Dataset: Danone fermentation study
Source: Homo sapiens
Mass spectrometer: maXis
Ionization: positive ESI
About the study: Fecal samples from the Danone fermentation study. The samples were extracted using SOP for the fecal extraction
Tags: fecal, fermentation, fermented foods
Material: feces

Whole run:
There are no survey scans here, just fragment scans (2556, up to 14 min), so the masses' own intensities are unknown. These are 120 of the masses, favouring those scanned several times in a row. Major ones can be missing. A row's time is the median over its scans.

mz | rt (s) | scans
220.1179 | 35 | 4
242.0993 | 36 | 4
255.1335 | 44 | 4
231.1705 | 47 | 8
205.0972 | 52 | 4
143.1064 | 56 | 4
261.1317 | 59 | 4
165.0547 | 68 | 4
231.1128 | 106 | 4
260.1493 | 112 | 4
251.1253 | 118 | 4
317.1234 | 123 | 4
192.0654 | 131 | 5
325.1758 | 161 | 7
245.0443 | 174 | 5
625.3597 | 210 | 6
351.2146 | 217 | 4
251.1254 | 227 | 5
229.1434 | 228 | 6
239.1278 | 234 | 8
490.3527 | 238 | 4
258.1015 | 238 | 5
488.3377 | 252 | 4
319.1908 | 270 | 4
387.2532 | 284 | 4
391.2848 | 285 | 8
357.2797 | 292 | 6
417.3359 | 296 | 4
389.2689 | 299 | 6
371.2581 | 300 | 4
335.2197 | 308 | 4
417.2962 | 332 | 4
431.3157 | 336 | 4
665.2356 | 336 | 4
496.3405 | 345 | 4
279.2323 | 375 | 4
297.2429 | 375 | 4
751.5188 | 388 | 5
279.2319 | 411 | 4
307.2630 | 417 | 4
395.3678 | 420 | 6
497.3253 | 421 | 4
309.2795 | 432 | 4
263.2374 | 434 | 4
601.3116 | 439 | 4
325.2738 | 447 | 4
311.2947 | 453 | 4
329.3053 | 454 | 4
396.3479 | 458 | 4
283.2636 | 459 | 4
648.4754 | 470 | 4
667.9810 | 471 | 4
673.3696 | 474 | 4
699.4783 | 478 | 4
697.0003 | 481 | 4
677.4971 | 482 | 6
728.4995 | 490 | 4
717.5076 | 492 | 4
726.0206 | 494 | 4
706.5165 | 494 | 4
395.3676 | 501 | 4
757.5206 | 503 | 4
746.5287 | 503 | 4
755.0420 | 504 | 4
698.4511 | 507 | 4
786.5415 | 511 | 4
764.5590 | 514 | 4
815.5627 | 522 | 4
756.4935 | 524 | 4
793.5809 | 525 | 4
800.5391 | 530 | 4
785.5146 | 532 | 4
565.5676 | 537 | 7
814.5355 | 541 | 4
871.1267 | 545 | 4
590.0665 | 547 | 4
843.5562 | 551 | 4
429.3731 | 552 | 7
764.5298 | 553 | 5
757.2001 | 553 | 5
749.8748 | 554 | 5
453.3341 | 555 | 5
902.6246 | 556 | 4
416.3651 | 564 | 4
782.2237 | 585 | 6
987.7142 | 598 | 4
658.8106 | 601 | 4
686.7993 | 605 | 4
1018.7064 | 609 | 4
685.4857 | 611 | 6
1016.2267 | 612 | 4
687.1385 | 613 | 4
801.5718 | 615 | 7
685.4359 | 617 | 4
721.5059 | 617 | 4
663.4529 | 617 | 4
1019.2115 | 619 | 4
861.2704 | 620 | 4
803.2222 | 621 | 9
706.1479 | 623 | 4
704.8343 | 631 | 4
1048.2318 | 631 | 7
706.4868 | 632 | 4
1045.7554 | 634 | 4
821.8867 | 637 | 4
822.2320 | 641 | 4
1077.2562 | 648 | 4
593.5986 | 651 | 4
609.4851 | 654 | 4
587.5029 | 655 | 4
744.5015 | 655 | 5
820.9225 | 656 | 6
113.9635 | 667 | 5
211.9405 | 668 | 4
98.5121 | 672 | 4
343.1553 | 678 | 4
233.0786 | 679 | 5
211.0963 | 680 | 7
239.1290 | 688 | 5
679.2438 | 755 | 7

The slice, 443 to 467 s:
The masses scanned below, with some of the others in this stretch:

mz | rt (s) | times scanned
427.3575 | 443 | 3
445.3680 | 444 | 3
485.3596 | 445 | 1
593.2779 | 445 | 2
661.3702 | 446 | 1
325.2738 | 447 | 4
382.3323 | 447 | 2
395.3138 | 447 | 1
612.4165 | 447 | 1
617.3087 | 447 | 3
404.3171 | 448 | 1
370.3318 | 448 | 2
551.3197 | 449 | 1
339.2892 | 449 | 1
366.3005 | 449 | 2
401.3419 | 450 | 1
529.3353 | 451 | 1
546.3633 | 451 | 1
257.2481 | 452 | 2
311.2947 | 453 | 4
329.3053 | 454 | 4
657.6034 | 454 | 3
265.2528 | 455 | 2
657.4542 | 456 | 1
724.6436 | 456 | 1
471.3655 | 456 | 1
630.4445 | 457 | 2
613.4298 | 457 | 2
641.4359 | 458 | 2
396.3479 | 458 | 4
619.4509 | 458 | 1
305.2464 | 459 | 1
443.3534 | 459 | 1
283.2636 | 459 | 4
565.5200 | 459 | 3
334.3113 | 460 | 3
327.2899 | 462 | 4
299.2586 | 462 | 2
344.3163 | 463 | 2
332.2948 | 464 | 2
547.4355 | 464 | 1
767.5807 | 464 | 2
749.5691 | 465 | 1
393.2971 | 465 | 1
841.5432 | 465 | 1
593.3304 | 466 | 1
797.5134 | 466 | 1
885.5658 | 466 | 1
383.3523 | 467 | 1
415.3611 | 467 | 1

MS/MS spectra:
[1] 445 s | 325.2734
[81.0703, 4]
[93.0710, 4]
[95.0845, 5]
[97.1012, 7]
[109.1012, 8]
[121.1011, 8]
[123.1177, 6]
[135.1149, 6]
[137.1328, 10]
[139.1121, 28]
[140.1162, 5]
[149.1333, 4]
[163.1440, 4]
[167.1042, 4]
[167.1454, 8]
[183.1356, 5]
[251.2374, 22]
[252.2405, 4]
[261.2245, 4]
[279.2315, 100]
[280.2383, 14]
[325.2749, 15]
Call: Tentatively the lipid FA 18:2;O ethyl ester (C20H36O3, [M+H]+). Estimated probability 0.56.
Peak assignments:
- 325.2749: C20H37O3+ (precursor)
- 279.2315: C18H31O2+
- 251.2374: C17H31O+
- 139.1121: C9H15O+
- 137.1328: C10H17+
- 123.1177: C9H15+
- 121.1011: C9H13+
- 109.1012: C8H13+
- 97.1012: C7H13+
- 95.0845: C7H11+

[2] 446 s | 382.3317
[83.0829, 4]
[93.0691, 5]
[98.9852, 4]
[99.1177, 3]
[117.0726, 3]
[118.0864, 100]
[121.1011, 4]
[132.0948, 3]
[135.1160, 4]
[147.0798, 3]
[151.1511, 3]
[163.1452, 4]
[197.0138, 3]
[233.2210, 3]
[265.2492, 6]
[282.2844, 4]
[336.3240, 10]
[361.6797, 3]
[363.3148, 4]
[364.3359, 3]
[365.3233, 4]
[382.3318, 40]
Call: The ion is C23H44NO3+. A better scan would help confirm this. Estimated probability 0.98.
Peak assignments:
- 382.3318: C23H44NO3+ (precursor)
- 118.0864: C5H12NO2+
- 93.0691: C7H9+

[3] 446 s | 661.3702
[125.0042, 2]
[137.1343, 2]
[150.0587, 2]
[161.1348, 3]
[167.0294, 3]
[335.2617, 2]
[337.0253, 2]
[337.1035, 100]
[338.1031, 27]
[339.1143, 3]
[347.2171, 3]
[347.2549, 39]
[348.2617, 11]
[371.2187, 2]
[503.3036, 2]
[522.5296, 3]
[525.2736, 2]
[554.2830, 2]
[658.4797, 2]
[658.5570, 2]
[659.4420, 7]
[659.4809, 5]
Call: Candidate ion formulas, none certain: C35H53N2O10+ 0.17.

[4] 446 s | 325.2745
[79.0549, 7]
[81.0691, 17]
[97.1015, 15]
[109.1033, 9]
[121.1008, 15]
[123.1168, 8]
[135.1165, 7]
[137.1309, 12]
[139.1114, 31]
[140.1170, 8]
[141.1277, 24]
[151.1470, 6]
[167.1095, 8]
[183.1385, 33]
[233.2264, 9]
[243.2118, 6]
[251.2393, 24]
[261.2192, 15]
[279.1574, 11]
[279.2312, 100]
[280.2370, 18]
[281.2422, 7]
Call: Tentatively the lipid FA 18:2;O ethyl ester (C20H36O3, [M+H]+). Estimated probability 0.55.
Peak assignments:
- 279.2312: C18H31O2+
- 233.2264: C17H29+
- 183.1385: C11H19O2+
- 151.1470: C11H19+
- 141.1277: C9H17O+
- 139.1114: C9H15O+
- 135.1165: C10H15+
- 123.1168: C9H15+
- 121.1008: C9H13+
- 97.1015: C7H13+
- 81.0691: C6H9+
- 79.0549: C6H7+

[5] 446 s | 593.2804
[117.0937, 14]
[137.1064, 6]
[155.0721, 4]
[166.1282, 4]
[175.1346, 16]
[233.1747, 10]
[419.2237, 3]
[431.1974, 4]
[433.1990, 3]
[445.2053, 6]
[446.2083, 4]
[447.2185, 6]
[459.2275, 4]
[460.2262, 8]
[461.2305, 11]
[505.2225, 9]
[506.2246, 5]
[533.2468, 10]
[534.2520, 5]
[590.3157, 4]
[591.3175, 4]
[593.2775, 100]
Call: No confident match or formula.

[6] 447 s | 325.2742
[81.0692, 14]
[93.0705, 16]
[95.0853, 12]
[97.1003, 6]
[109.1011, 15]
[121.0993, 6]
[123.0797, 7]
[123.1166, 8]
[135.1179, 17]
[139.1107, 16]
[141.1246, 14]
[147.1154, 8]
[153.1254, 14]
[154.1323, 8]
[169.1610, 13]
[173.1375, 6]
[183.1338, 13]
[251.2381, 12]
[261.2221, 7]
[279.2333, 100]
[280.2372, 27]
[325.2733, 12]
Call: The ion is C20H37O3+. A better scan would help confirm this.

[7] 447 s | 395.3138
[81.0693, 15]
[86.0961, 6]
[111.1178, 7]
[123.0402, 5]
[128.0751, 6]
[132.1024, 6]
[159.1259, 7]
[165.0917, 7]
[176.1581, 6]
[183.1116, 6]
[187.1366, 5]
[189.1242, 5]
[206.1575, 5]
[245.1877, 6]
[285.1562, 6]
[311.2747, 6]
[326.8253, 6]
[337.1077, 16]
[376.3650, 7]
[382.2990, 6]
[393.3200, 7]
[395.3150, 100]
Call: By mass alone: 132.1024 C6H14NO2+, 86.0961 C5H12N+, 81.0693 C6H9+. Commonly read as 86.0961 (leucine or isoleucine immonium), though other structures fit.

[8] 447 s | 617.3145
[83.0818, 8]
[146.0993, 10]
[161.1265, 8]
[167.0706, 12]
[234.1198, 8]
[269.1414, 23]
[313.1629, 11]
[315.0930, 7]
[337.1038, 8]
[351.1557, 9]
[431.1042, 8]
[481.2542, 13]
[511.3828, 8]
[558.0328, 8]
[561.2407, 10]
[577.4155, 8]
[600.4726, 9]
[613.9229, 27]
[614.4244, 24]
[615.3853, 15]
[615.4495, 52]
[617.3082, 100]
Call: By mass alone: 167.0706 C9H11O3+.

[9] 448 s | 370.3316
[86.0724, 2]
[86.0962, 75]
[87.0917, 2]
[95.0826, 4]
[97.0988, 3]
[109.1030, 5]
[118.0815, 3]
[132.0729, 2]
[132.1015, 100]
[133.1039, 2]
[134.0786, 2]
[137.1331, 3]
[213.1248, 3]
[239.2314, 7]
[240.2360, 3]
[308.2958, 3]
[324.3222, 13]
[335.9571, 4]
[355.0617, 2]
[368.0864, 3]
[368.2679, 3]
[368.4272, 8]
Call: C22H44NO3+; most likely C22H43NO3 as [M+H]+. No structure assigned. Estimated probability 0.93. Likely class: Carboxylic acids and derivatives. A better scan would help confirm this.
Peak assignments:
- 132.1015: C6H14NO2+
- 86.0962: C5H12N+

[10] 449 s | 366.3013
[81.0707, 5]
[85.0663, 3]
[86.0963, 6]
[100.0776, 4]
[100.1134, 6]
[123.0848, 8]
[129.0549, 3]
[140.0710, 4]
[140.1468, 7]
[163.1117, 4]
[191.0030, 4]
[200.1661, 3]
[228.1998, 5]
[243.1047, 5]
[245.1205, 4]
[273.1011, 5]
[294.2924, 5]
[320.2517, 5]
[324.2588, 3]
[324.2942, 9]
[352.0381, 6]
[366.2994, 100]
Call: Ion formula probably C22H40NO3+. A better scan would help confirm this.

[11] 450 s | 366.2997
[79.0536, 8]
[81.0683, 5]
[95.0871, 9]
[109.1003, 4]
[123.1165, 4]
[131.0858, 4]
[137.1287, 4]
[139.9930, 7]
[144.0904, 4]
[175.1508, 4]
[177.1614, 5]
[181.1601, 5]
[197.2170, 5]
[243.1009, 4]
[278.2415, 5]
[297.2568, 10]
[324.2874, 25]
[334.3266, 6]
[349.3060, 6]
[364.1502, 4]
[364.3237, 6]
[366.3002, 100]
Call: Ion formula probably C22H40NO3+.

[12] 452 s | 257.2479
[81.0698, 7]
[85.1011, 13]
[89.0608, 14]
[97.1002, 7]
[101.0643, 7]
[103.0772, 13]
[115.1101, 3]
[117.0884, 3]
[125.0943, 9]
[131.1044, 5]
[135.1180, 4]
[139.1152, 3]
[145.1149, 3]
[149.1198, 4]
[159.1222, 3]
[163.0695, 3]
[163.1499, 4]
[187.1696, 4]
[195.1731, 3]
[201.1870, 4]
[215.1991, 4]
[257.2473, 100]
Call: C16H33O2+; most likely C16H32O2 as [M+H]+. No structure assigned.

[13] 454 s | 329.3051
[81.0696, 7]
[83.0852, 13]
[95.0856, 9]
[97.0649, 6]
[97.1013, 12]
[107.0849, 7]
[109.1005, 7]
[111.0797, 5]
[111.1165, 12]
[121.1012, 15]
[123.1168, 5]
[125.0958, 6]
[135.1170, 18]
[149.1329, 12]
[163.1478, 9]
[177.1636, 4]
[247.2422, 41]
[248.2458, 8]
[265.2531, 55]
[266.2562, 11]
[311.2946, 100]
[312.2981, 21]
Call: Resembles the [M+H]+ spectrum of Methyl 12-hydroxyoctadecanoate (CCCCCCC(O)CCCCCCCCCCC(=O)OC, m/z 315.2894); the precursor differs by +CH2. So [M+H]+ of C20H40O3. Most simply one more CH2 (methylated form or homolog), position undetermined. The link is tentative.
Peak assignments:
- 311.2946: C20H39O2+
- 265.2531: C18H33O+
- 247.2422: C18H31+
- 177.1636: C13H21+
- 163.1478: C12H19+
- 149.1329: C11H17+
- 135.1170: C10H15+
- 125.0958: C8H13O+
- 123.1168: C9H15+
- 121.1012: C9H13+
- 111.1165: C8H15+
- 111.0797: C7H11O+
- 109.1005: C8H13+
- 107.0849: C8H11+
- 97.1013: C7H13+
- 97.0649: C6H9O+
- 95.0856: C7H11+
- 83.0852: C6H11+
- 81.0696: C6H9+

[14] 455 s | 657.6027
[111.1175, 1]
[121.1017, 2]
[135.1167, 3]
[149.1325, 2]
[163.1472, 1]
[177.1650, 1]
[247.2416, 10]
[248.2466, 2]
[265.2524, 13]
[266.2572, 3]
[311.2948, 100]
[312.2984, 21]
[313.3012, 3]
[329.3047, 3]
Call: Appears at about the same time as scan 13, and the two masses fit one molecule, C20H40O3, as [M+H]+ there and [2M+H]+ here. The ion is then C40H81O6+.
Peak assignments:
- 311.2948: C20H39O2+
- 265.2524: C18H33O+
- 247.2416: C18H31+

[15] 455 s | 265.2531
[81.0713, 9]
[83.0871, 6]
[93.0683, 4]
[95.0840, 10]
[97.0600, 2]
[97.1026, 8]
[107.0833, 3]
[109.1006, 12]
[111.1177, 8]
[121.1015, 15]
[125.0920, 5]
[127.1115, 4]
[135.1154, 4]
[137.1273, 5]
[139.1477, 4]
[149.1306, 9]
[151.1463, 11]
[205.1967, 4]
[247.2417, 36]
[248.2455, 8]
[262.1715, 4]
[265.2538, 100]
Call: C18H33O+; most likely C18H34O2 as [M+H-H2O]+. No structure assigned.

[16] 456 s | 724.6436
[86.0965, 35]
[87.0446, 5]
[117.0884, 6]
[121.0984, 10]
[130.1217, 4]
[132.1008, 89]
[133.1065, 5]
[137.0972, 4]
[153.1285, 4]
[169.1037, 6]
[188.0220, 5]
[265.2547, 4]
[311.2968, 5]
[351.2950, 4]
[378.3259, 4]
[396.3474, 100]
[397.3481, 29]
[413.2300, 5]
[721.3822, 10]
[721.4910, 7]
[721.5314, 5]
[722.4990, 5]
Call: Ion formula probably C44H86NO6+. Estimated probability 0.79.
Peak assignments:
- 396.3474: C24H46NO3+
- 87.0446: C4H7O2+

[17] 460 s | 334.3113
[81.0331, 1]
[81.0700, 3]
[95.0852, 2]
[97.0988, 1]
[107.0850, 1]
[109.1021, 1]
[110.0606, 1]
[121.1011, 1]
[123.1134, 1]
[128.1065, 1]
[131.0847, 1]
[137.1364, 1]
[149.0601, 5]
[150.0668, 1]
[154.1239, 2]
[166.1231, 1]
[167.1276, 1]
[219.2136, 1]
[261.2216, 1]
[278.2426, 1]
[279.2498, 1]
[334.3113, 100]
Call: Ion formula probably C22H40NO+. A better scan would help confirm this.

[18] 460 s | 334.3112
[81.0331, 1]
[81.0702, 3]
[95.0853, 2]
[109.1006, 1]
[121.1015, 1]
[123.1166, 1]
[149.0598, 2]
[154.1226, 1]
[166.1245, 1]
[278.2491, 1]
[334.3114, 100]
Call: The ion is C22H40NO+. Estimated probability 0.90.
Peak assignments:
- 334.3114: C22H40NO+ (precursor)
- 154.1226: C9H16NO+
- 123.1166: C9H15+
- 121.1015: C9H13+
- 109.1006: C8H13+
- 95.0853: C7H11+
- 81.0702: C6H9+
- 81.0331: C5H5O+

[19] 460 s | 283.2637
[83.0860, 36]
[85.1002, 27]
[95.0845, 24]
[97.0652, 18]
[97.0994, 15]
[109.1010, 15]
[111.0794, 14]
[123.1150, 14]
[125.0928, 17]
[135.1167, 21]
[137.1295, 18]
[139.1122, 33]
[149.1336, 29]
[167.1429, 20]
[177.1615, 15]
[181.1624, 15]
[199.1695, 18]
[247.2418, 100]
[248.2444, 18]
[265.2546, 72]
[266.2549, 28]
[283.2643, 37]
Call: Elutes with scan 15, and the two masses fit one molecule, C18H34O2, as [M+H-H2O]+ there and [M+H]+ here. The ion is then C18H35O2+.
Peak assignments:
- 283.2643: C18H35O2+ (precursor)
- 247.2418: C18H31+
- 199.1695: C12H23O2+
- 167.1429: C11H19O+
- 139.1122: C9H15O+
- 135.1167: C10H15+
- 111.0794: C7H11O+
- 109.1010: C8H13+
- 97.0652: C6H9O+
- 95.0845: C7H11+
- 85.1002: C6H13+
- 83.0860: C6H11+

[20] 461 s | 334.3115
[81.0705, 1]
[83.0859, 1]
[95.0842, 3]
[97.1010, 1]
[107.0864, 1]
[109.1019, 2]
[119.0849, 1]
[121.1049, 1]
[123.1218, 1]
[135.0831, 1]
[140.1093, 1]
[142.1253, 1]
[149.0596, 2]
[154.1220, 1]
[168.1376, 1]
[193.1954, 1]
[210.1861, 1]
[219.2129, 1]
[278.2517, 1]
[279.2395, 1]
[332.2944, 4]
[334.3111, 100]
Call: Ion formula probably C22H40NO+. A better scan would help confirm this.

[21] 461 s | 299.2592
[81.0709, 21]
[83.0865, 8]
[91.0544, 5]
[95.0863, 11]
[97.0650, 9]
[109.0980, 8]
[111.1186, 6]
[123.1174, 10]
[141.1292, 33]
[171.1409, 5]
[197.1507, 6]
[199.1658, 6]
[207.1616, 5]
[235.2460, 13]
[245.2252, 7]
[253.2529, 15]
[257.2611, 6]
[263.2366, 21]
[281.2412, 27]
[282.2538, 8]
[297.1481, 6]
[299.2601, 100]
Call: Mass differences fit CH2O2 to 253.2529. By mass alone: 123.1174 C9H15+, 97.0650 C6H9O+, 91.0544 C7H7+. Commonly read as 91.0544 (benzyl or tropylium), though other structures fit.

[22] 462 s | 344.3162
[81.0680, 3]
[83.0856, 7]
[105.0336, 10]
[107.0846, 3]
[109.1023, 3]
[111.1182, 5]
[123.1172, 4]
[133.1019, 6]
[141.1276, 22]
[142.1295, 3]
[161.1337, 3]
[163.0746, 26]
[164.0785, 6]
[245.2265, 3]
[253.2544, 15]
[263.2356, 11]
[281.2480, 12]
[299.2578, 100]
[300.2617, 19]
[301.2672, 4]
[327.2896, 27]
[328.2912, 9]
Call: C20H42NO3+; most likely C20H38O3 as [M+NH4]+. No structure assigned. Estimated probability 0.95. Likely class: Fatty Acyls.
Ranked candidates for C20H38O3 [M+NH4]+:
- ethyl 10-oxooctadecanoate, CCCCCCCCC(=O)CCCCCCCCC(=O)OCC 0.15
- something else 0.85
Peak assignments:
- 327.2896: C20H39O3+
- 299.2578: C18H35O3+
- 281.2480: C18H33O2+
- 263.2356: C18H31O+
- 141.1276: C9H17O+
- 133.1019: C10H13+
- 83.0856: C6H11+

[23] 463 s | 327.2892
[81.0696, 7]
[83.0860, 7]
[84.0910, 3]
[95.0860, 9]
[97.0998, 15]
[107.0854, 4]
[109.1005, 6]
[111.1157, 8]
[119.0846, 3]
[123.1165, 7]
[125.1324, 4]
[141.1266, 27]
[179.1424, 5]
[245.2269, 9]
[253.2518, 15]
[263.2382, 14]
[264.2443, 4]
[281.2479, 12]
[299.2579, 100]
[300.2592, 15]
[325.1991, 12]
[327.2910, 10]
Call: Comes out with scan 22, and the two masses fit one molecule, C20H38O3, as [M+NH4]+ there and [M+H]+ here. The ion is then C20H39O3+.
Ranked candidates for C20H38O3 [M+H]+:
- ethyl 10-oxooctadecanoate, CCCCCCCCC(=O)CCCCCCCCC(=O)OCC 0.25
- something else 0.75
Peak assignments:
- 327.2910: C20H39O3+ (precursor)
- 299.2579: C18H35O3+
- 281.2479: C18H33O2+
- 253.2518: C17H33O+
- 245.2269: C18H29+
- 179.1424: C12H19O+
- 141.1266: C9H17O+
- 123.1165: C9H15+
- 111.1157: C8H15+
- 109.1005: C8H13+
- 95.0860: C7H11+
- 83.0860: C6H11+
- 81.0696: C6H9+

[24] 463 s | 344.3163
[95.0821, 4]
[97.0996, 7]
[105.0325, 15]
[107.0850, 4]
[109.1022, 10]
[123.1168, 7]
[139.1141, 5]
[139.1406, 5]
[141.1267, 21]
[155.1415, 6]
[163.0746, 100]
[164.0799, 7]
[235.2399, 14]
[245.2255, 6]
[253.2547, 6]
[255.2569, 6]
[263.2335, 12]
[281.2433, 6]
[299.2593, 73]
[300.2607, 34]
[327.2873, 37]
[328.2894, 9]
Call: Ion formula probably C20H42NO3+. Another ion of the same compound would help confirm this.

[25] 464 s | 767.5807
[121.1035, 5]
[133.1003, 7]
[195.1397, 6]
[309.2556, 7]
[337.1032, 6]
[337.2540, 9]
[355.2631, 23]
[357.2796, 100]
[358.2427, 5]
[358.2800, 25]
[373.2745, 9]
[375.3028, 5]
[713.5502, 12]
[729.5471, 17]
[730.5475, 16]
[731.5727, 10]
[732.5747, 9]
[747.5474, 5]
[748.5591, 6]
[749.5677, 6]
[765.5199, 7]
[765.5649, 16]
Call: C48H79O7+; most likely C48H78O7 as [M+H]+. No structure assigned. Estimated probability 0.81. Likely class: Steroids and steroid derivatives.
Ranked candidates for C48H78O7 [M+H]+:
- CC(CCC(=O)OC1CCC2(C)C(C1)CC(O)C1C2CCC2(C)C(C(C)CCC(=O)O)CCC12)C1CCC2C3C(O)CC4CC(O)CCC4(C)C3CCC12C 0.14
- CC(CCC(=O)OC1CCC2(C)C(CCC3C2CC(O)C2(C)C(C(C)CCC(=O)O)CCC32)C1)C1CCC2C3CCC4CC(O)CCC4(C)C3CC(O)C12C 0.03
- something else 0.83
Peak assignments:
- 749.5677: C48H77O6+
- 713.5502: C48H73O4+
- 375.3028: C28H39+
- 373.2745: C24H37O3+
- 357.2796: C24H37O2+
- 355.2631: C24H35O2+
- 133.1003: C10H13+

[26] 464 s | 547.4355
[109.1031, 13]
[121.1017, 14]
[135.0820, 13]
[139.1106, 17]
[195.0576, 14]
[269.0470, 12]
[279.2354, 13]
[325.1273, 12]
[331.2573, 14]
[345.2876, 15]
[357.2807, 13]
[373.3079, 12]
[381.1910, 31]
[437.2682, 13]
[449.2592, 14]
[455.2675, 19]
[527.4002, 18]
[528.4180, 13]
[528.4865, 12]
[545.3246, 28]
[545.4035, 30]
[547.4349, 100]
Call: Ion formula probably C34H59O5+. Some main peaks are unassigned, so the spectrum may be mixed.

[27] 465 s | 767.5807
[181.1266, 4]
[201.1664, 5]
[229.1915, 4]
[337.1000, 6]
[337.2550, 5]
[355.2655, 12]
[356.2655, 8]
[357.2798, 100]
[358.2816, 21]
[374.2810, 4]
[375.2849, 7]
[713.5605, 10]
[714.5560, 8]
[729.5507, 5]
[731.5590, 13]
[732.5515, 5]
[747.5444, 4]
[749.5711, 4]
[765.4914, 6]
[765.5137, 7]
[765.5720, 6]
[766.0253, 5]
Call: C48H79O7+; most likely C48H78O7 as [M+H]+. No structure assigned. Estimated probability 0.93. Likely class: Steroids and steroid derivatives.
Ranked candidates for C48H78O7 [M+H]+:
- CC(CCC(=O)OC1CCC2(C)C(C1)CC(O)C1C2CCC2(C)C(C(C)CCC(=O)O)CCC12)C1CCC2C3C(O)CC4CC(O)CCC4(C)C3CCC12C 0.15
- something else 0.85
Peak assignments:
- 731.5590: C48H75O5+
- 357.2798: C24H37O2+

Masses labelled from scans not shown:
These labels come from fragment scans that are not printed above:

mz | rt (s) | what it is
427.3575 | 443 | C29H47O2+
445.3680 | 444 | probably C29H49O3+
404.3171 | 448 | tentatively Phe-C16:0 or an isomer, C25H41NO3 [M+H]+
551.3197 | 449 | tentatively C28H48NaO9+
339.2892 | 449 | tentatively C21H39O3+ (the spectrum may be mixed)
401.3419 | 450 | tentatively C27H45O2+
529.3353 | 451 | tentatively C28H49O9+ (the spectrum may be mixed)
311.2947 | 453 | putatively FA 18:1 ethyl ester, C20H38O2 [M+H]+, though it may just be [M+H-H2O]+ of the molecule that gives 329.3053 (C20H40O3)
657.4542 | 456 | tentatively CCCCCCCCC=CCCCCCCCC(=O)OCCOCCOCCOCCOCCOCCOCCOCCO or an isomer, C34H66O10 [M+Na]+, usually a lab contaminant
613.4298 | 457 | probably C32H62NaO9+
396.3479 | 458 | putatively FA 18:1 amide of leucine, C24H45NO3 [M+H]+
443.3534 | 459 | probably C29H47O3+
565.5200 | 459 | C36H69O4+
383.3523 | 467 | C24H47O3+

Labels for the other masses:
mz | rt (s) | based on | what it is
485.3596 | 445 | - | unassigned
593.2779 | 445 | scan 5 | unassigned
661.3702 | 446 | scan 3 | unassigned
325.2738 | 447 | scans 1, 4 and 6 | tentatively FA 18:2;O ethyl ester, C20H36O3 [M+H]+
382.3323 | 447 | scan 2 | probably C23H44NO3+
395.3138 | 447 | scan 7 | unassigned
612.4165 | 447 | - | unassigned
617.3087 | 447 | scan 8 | unassigned
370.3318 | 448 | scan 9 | probably C22H43NO3 [M+H]+
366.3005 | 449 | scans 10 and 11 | tentatively C22H40NO3+
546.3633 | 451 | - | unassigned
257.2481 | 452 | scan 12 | probably C16H32O2 [M+H]+
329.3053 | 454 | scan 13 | probably C20H40O3 [M+H]+
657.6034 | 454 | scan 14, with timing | probably [2M+H]+ of the molecule that gives 329.3053 (C20H40O3)
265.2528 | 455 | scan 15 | probably C18H34O2 [M+H-H2O]+
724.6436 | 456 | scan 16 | tentatively C44H86NO6+
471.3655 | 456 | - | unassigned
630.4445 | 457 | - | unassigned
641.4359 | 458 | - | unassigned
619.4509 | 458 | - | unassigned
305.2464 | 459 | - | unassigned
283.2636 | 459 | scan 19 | probably C18H35O2+
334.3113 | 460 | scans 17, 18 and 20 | tentatively C22H40NO+
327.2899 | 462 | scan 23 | probably C20H38O3 [M+H]+
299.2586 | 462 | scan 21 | unassigned
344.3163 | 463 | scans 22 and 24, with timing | probably [M+NH4]+ of the molecule that gives 327.2899 (C20H38O3)
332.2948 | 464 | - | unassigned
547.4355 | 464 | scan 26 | tentatively C34H59O5+ (the spectrum may be mixed)
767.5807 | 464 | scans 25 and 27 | probably C48H78O7 [M+H]+
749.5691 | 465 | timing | probably [M+H-H2O]+ of the molecule that gives 767.5807 (C48H78O7)
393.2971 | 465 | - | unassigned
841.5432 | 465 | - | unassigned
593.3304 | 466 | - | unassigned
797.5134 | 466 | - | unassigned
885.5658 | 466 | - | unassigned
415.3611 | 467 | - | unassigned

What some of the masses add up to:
- At 454 s, 2 masses probably come from one molecule, C20H40O3: 329.3053 [M+H]+ and 657.6034 [2M+H]+.
- At 462 s, 2 masses probably come from one molecule, C20H38O3: 327.2899 [M+H]+ and 344.3163 [M+NH4]+.
- At 464 s, 2 masses probably come from one molecule, C48H78O7: 767.5807 [M+H]+ and 749.5691 [M+H-H2O]+.